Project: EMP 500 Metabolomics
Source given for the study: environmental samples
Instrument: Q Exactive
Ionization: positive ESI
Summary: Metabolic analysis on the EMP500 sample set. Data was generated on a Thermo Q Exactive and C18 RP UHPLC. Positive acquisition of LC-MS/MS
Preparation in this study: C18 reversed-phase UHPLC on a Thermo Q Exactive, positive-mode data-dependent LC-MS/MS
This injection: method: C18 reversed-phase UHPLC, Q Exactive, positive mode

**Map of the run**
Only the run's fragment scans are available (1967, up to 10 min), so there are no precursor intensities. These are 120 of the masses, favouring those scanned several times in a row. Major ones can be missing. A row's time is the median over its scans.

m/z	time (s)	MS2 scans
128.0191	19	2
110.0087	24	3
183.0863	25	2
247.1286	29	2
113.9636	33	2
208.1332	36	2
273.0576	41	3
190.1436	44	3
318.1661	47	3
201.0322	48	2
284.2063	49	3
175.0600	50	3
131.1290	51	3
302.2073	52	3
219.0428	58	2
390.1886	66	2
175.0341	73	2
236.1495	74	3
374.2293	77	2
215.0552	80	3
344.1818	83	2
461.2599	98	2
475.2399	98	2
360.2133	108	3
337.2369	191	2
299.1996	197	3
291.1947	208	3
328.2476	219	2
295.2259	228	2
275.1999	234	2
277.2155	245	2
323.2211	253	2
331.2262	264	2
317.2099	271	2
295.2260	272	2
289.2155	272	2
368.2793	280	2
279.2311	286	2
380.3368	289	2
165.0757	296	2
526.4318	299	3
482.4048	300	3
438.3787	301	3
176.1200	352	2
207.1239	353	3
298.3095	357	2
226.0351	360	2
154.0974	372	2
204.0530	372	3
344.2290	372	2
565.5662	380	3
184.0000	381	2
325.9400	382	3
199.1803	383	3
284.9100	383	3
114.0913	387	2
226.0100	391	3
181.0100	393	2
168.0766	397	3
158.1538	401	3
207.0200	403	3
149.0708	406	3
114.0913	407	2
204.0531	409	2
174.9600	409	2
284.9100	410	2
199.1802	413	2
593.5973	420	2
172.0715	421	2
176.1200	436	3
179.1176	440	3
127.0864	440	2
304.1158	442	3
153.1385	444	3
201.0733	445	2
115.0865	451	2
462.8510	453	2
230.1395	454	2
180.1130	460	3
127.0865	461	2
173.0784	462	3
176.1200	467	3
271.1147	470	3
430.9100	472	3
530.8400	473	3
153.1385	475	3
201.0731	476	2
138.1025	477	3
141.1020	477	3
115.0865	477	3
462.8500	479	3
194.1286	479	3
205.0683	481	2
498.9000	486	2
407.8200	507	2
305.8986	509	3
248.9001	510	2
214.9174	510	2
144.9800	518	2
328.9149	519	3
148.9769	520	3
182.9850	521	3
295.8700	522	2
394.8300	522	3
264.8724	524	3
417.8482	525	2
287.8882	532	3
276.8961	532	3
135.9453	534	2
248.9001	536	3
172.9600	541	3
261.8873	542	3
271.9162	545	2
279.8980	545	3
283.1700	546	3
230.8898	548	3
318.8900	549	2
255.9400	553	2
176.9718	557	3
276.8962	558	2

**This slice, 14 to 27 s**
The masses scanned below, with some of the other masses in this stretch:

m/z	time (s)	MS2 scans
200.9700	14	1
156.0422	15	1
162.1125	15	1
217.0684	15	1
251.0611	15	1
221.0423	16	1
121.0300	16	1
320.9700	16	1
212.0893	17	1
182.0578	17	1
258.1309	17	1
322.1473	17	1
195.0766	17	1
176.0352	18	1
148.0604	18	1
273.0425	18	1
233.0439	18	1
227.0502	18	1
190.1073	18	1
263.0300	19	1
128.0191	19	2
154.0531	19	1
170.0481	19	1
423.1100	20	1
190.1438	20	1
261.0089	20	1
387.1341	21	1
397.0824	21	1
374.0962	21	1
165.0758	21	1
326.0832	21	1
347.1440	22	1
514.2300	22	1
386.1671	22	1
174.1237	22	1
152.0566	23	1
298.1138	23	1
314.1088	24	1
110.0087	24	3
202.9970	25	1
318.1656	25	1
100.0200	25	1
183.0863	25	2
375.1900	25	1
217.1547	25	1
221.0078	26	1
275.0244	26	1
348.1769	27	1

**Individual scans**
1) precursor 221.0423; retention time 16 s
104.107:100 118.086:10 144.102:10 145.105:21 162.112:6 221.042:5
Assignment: Tentative composition C6H14KO6+. This ion alone may not settle the call. Much of the strong signal is not assigned to this ion.

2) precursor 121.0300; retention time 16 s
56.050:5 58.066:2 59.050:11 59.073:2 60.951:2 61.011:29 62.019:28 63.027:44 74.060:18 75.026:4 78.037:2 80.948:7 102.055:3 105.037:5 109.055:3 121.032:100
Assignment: Likely formula C4H8O2S ([M+H]+, ion C4H9O2S+).
Annotated peaks: 121.032 = C4H9O2S+ (precursor); 75.026 = C3H7S+ loss of CH2O2; 63.027 = C2H7S+ loss of C2H2O2; 61.011 = C2H5S+ loss of C2H4O2; 59.050 = C3H7O+ loss of CH2OS

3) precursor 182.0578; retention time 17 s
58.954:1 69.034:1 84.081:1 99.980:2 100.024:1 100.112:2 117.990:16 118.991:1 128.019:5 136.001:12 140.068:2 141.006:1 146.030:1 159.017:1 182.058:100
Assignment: Tentative composition C7H13KNO2+. This ion alone may not settle the call.

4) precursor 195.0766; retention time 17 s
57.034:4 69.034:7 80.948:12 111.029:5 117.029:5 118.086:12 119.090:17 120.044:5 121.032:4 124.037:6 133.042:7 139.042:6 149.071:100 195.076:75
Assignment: Likely formula C9H10N2O3 ([M+H]+, ion C9H11N2O3+).
Annotated peaks: 195.076 = C9H11N2O3+ (precursor); 149.071 = C8H9N2O+ loss of CH2O2; 120.044 = C7H6NO+ loss of C2H5NO2; 117.029 = C3H5N2O3+ loss of C6H6; 69.034 = C4H5O+ loss of C5H6N2O2; 57.034 = C3H5O+ loss of C6H6N2O2

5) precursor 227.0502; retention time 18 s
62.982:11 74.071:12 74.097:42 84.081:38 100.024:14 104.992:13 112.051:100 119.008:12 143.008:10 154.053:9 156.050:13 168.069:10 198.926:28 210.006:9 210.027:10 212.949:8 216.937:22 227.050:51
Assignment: By mass alone: 84.081 C5H10N+. Commonly read as 84.081 (lysine or pipecolate immonium), though other structures fit.

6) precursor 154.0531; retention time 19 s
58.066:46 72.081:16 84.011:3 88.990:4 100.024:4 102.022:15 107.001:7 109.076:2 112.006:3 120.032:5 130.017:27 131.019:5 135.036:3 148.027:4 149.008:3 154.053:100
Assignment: Tentative composition C4H12NO3S+. This spectrum alone may not be enough to confirm it.
Annotated peaks: 154.053 = C4H12NO3S+ (precursor); 112.006 = CH6NO3S+ loss of C3H6; 72.081 = C4H10N+ loss of H2O3S; 58.066 = C3H8N+ loss of CH4O3S
Ranked candidates for C4H11NO3S [M+H]+: 2-(Dimethylamino)ethanesulfonic acid, CN(C)CCS(=O)(=O)O (0.52); not listed (0.48)

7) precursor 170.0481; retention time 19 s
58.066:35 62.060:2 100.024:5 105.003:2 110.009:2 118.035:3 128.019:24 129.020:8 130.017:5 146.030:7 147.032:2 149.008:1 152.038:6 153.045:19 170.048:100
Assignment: Likely formula C4H11NO4S ([M+H]+, ion C4H12NO4S+).
Annotated peaks: 170.048 = C4H12NO4S+ (precursor); 152.038 = C4H10NO3S+ loss of H2O; 62.060 = C2H8NO+ loss of C2H4O3S; 58.066 = C3H8N+ loss of CH4O4S
Ranked candidates for C4H11NO4S [M+H]+: C[N+](C)([O-])CCS(=O)(=O)O (in silico) (0.19); not listed (0.81)

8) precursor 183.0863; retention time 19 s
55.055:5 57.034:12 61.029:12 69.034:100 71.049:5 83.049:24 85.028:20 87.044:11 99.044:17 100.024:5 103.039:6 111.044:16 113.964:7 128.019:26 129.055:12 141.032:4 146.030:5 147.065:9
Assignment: Level 3: C6H14O6 | [M+H]+ | Mannitol or isomer | OCC(O)C(O)C(O)C(O)CO. Class: Organooxygen compounds.
Annotated peaks: 147.065 = C6H11O4+ loss of 2 H2O; 129.055 = C6H9O3+ loss of 3 H2O; 111.044 = C6H7O2+; 103.039 = C4H7O3+; 99.044 = C5H7O2+; 87.044 = C4H7O2+; 85.028 = C4H5O2+; 83.049 = C5H7O+; 71.049 = C4H7O+; 69.034 = C4H5O+; 61.029 = C2H5O2+ loss of C4H10O4; 57.034 = C3H5O+; 55.055 = C4H7+

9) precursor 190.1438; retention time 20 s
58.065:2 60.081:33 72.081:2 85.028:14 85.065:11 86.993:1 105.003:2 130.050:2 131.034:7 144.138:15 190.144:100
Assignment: Likely formula C9H19NO3 ([M+H]+, ion C9H20NO3+).
Annotated peaks: 190.144 = C9H20NO3+ (precursor); 144.138 = C8H18NO+ loss of CH2O2; 85.065 = C5H9O+ loss of C4H11NO2; 85.028 = C4H5O2+; 72.081 = C4H10N+ loss of C5H10O3; 60.081 = C3H10N+ loss of C6H10O3; 58.065 = C3H8N+ loss of C6H12O3

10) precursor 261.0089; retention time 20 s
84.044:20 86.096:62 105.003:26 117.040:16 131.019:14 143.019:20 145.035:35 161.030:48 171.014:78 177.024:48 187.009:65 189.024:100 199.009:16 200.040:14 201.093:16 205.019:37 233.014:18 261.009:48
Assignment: Precursor loses CO to 233.014, C2H2O3 to 187.009.

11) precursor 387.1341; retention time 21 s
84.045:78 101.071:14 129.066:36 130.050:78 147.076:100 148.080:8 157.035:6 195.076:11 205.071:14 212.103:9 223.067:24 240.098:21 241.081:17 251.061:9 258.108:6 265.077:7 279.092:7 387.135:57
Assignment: By mass alone: 147.076 C5H11N2O3+, 130.050 C5H8NO3+, 129.066 C5H9N2O2+, 101.071 C4H9N2O+, 84.045 C4H6NO+. Commonly read as 84.045 (glutamate or glutamine fragment), though other structures fit.

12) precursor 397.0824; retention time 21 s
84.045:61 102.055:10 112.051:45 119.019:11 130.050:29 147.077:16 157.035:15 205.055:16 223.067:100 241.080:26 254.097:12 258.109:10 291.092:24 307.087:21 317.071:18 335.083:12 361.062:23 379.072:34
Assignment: Precursor loses H2O to 379.072, 2 H2O to 361.062. By mass alone: 147.077 C5H11N2O3+, 130.050 C5H8NO3+, 112.051 C4H6N3O+, 102.055 C4H8NO2+, 84.045 C4H6NO+. Commonly read as 84.045 (glutamate or glutamine fragment), though other structures fit. Tentative formulas, best first: C11H17N4O12+, score 0.13.

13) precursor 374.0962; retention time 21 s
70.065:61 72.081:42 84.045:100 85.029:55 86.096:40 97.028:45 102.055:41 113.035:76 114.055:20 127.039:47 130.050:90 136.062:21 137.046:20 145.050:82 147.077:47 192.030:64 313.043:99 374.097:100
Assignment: By mass alone: 147.077 C5H11N2O3+, 130.050 C5H8NO3+, 127.039 C6H7O3+, 114.055 C5H8NO2+, 113.035 C4H5N2O2+, 102.055 C4H8NO2+, 86.096 C5H12N+, 85.029 C4H5O2+, 84.045 C4H6NO+, 72.081 C4H10N+, 70.065 C4H8N+. Commonly read as 86.096 (leucine or isoleucine immonium), 84.045 (glutamate or glutamine fragment), 70.065 (proline immonium), though other structures fit.

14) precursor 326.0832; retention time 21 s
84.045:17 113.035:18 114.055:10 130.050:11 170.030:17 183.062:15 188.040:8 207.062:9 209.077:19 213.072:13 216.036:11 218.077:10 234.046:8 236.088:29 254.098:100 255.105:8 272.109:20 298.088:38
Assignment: Precursor loses CO to 298.088. By mass alone: 130.050 C5H8NO3+, 114.055 C5H8NO2+, 113.035 C4H5N2O2+, 84.045 C4H6NO+. Commonly read as 84.045 (glutamate or glutamine fragment), though other structures fit.

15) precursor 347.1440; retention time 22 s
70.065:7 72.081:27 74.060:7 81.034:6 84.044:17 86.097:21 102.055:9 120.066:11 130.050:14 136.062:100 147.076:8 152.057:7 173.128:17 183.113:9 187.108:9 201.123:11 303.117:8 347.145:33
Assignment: By mass alone: 147.076 C5H11N2O3+, 130.050 C5H8NO3+, 120.066 C4H10NO3+, 102.055 C4H8NO2+, 86.097 C5H12N+, 84.044 C4H6NO+, 81.034 C5H5O+, 74.060 C3H8NO+, 72.081 C4H10N+, 70.065 C4H8N+. Commonly read as 86.097 (leucine or isoleucine immonium), 84.044 (glutamate or glutamine fragment), though other structures fit.

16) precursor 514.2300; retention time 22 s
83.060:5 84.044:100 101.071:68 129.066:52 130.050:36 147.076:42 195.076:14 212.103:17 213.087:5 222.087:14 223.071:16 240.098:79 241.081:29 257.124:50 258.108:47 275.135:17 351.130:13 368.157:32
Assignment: Tentative composition C25H32N5O7+.
Annotated peaks: 368.157 = C15H22N5O6+ loss of C10H10O; 351.130 = C15H19N4O6+ loss of C10H13NO; 275.135 = C10H19N4O5+; 258.108 = C10H16N3O5+; 257.124 = C10H17N4O4+; 241.081 = C10H13N2O5+; 240.098 = C10H14N3O4+; 223.071 = C10H11N2O4+; 222.087 = C10H12N3O3+; 213.087 = C9H13N2O4+; 212.103 = C9H14N3O3+; 195.076 = C9H11N2O3+; 147.076 = C5H11N2O3+; 130.050 = C5H8NO3+; 129.066 = C5H9N2O2+; 101.071 = C4H9N2O+; 84.044 = C4H6NO+; 83.060 = C4H7N2+

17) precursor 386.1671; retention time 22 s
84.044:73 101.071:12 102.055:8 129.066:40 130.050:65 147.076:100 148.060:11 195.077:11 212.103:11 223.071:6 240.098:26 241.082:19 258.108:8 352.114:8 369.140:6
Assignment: [M+H]+ of C15H23N5O7; a weak lead is NC(=O)CCC(NC(=O)C(CCC(N)=O)NC(=O)C1CCC(=O)N1)C(=O)O or something close to it.
Annotated peaks: 369.140 = C15H21N4O7+ loss of NH3; 258.108 = C10H16N3O5+ loss of C5H8N2O2; 241.082 = C10H13N2O5+ loss of C5H11N3O2; 240.098 = C10H14N3O4+ loss of C5H10N2O3; 223.071 = C10H11N2O4+ loss of C5H13N3O3; 212.103 = C9H14N3O3+ loss of C6H10N2O4; 195.077 = C9H11N2O3+ loss of C6H13N3O4; 148.060 = C5H10NO4+; 147.076 = C5H11N2O3+; 130.050 = C5H8NO3+; 129.066 = C5H9N2O2+; 102.055 = C4H8NO2+; 101.071 = C4H9N2O+; 84.044 = C4H6NO+
Ranked candidates: NC(=O)CCC(NC(=O)C(CCC(N)=O)NC(=O)C1CCC(=O)N1)C(=O)O as [M+H]+ (0.34); Glu-Gln-Gln, NC(=O)CCC(NC(=O)C(CCC(N)=O)NC(=O)C(N)CCC(=O)O)C(=O)O as [M+H-H2O]+ (0.03); not listed (0.63)

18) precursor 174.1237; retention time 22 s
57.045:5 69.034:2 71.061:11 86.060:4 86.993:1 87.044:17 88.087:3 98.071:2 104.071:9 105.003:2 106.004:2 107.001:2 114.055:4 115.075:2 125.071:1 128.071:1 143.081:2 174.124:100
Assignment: Likely formula C7H15N3O2 ([M+H]+, ion C7H16N3O2+). Likely class: Carboxylic acids and derivatives.
Annotated peaks: 174.124 = C7H16N3O2+ (precursor); 143.081 = C6H11N2O2+ loss of CH5N; 128.071 = C6H10NO2+ loss of CH6N2; 125.071 = C6H9N2O+; 115.075 = C6H11O2+ loss of CH5N3; 114.055 = C5H8NO2+ loss of C2H8N2; 104.071 = C4H10NO2+ loss of C3H6N2; 98.071 = C4H8N3+ loss of C3H8O2; 88.087 = C3H10N3+ loss of C4H6O2; 87.044 = C4H7O2+ loss of C3H9N3; 86.060 = C4H8NO+ loss of C3H8N2O; 71.061 = C3H7N2+ loss of C4H9NO2; 69.034 = C4H5O+ loss of C3H11N3O; 57.045 = C2H5N2+ loss of C5H11NO2
Ranked candidates for C7H15N3O2 [M+H]+: CN=C(NC)NCCCC(=O)O (in silico) (0.21); not listed (0.79)

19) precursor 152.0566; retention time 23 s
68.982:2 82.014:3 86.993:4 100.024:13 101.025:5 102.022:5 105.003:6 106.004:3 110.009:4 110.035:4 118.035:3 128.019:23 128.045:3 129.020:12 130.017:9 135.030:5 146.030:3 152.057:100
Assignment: Ion formula C5H6N5O+; adduct and structure open.

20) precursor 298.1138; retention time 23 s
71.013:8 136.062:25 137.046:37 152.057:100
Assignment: Tentative composition C11H16N5O5+.
Annotated peaks: 152.057 = C5H6N5O+ loss of C6H10O4; 137.046 = C5H5N4O+ loss of C6H11NO4; 136.062 = C5H6N5+ loss of C6H10O5; 71.013 = C3H3O2+

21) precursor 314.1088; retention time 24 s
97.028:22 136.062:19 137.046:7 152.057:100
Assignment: Precursor loses C6H10O5 to 152.057. By mass alone: 97.028 C5H5O2+.

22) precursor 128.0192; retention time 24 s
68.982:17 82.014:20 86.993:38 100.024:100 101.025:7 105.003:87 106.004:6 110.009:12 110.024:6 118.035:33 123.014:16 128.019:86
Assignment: Probably not a sample metabolite as such: magnesium adduct ion, MgC3H6NO3+.

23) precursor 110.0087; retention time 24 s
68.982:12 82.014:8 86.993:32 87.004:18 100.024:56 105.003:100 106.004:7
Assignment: Probably not a sample metabolite as such: magnesium adduct ion, MgC3H4NO2+.

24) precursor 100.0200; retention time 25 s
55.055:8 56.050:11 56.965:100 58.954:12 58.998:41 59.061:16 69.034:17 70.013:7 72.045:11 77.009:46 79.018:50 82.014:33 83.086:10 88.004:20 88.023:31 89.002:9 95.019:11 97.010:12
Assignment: No annotation.

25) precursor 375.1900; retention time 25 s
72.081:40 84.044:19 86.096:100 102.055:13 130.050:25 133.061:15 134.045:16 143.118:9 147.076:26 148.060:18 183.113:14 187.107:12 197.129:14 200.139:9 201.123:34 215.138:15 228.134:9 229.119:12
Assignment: Tentative formulas, best first: C20H27N2O5+, score 0.74. Top candidate: [M+H]+ of C20H26N2O5. Under C20H27N2O5+: assigned product ions: 229.119 C10H17N2O4+, 215.138 C10H19N2O3+, 201.123 C9H17N2O3+, 197.129 C10H17N2O2+, 187.107 C8H15N2O3+, 183.113 C9H15N2O2+, 148.060 C5H10NO4+, 147.076 C5H11N2O3+, 143.118 C7H15N2O+, 134.045 C4H8NO4+, 133.061 C4H9N2O3+, 130.050 C5H8NO3+, 102.055 C4H8NO2+, 86.096 C5H12N+, 84.044 C4H6NO+, 72.081 C4H10N+.

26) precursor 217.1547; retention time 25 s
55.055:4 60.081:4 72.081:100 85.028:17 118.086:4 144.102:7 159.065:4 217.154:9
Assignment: Likely formula C10H20N2O3 ([M+H]+, ion C10H21N2O3+).
Annotated peaks: 217.154 = C10H21N2O3+ (precursor); 144.102 = C7H14NO2+ loss of C3H7NO; 118.086 = C5H12NO2+ loss of C5H9NO; 85.028 = C4H5O2+ loss of C6H16N2O; 72.081 = C4H10N+ loss of C6H11NO3; 60.081 = C3H10N+ loss of C7H11NO3; 55.055 = C4H7+ loss of C6H14N2O3
Ranked candidates for C10H20N2O3 [M+H]+: Valylvaline, CC(C)C(N)C(=O)NC(C(=O)O)C(C)C (0.21); 2-(2-aminopentanoylamino)-3-methylbutanoic acid, CCCC(N)C(=O)NC(C(=O)O)C(C)C (0.03); not listed (0.76)

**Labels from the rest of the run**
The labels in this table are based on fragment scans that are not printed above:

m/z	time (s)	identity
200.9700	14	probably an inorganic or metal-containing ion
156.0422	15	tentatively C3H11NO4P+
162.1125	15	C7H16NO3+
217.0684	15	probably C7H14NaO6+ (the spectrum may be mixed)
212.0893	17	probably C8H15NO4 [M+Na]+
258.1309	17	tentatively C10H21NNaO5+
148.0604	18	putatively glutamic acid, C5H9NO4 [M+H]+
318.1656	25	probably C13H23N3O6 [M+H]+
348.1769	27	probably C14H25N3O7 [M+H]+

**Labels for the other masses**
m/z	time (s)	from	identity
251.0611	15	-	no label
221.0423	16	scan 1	tentatively C6H14KO6+ (the spectrum may be mixed)
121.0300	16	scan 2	probably C4H8O2S [M+H]+
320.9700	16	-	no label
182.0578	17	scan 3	tentatively C7H13KNO2+
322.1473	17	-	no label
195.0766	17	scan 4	probably C9H10N2O3 [M+H]+
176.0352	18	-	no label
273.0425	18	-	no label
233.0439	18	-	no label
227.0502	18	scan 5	no label
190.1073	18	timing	probably [M+H]+ of the molecule that gives 212.0893 (C8H15NO4)
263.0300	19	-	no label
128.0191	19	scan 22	probably a magnesium adduct ion
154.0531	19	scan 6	tentatively C4H12NO3S+
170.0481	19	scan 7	probably C4H11NO4S [M+H]+
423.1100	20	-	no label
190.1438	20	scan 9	probably C9H19NO3 [M+H]+
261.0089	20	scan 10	no label
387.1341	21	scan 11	no label
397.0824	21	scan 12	no label
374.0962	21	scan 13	no label
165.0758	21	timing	probably [M+H-H2O]+ of the molecule that gives 183.0863 (tentatively Mannitol or an isomer)
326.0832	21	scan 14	no label
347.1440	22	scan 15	no label
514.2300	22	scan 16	tentatively C25H32N5O7+
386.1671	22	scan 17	tentatively NC(=O)CCC(NC(=O)C(CCC(N)=O)NC(=O)C1CCC(=O)N1)C(=O)O or an isomer, C15H23N5O7 [M+H]+
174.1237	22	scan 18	probably C7H15N3O2 [M+H]+
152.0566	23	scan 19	probably C5H6N5O+
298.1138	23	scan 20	tentatively C11H16N5O5+
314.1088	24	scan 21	no label
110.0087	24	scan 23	probably a magnesium adduct ion
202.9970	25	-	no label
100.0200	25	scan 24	no label
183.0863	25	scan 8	tentatively Mannitol or an isomer, C6H14O6 [M+H]+
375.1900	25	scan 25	no label
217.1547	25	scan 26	probably C10H20N2O3 [M+H]+
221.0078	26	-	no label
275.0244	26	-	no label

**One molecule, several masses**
- At 17 s, 2 masses probably come from one molecule, C8H15NO4: 212.0893 [M+Na]+ and 190.1073 [M+H]+.
- At 25 s, 2 masses probably come from one molecule, tentatively Mannitol or an isomer (C6H14O6): 183.0863 [M+H]+ and 165.0758 [M+H-H2O]+.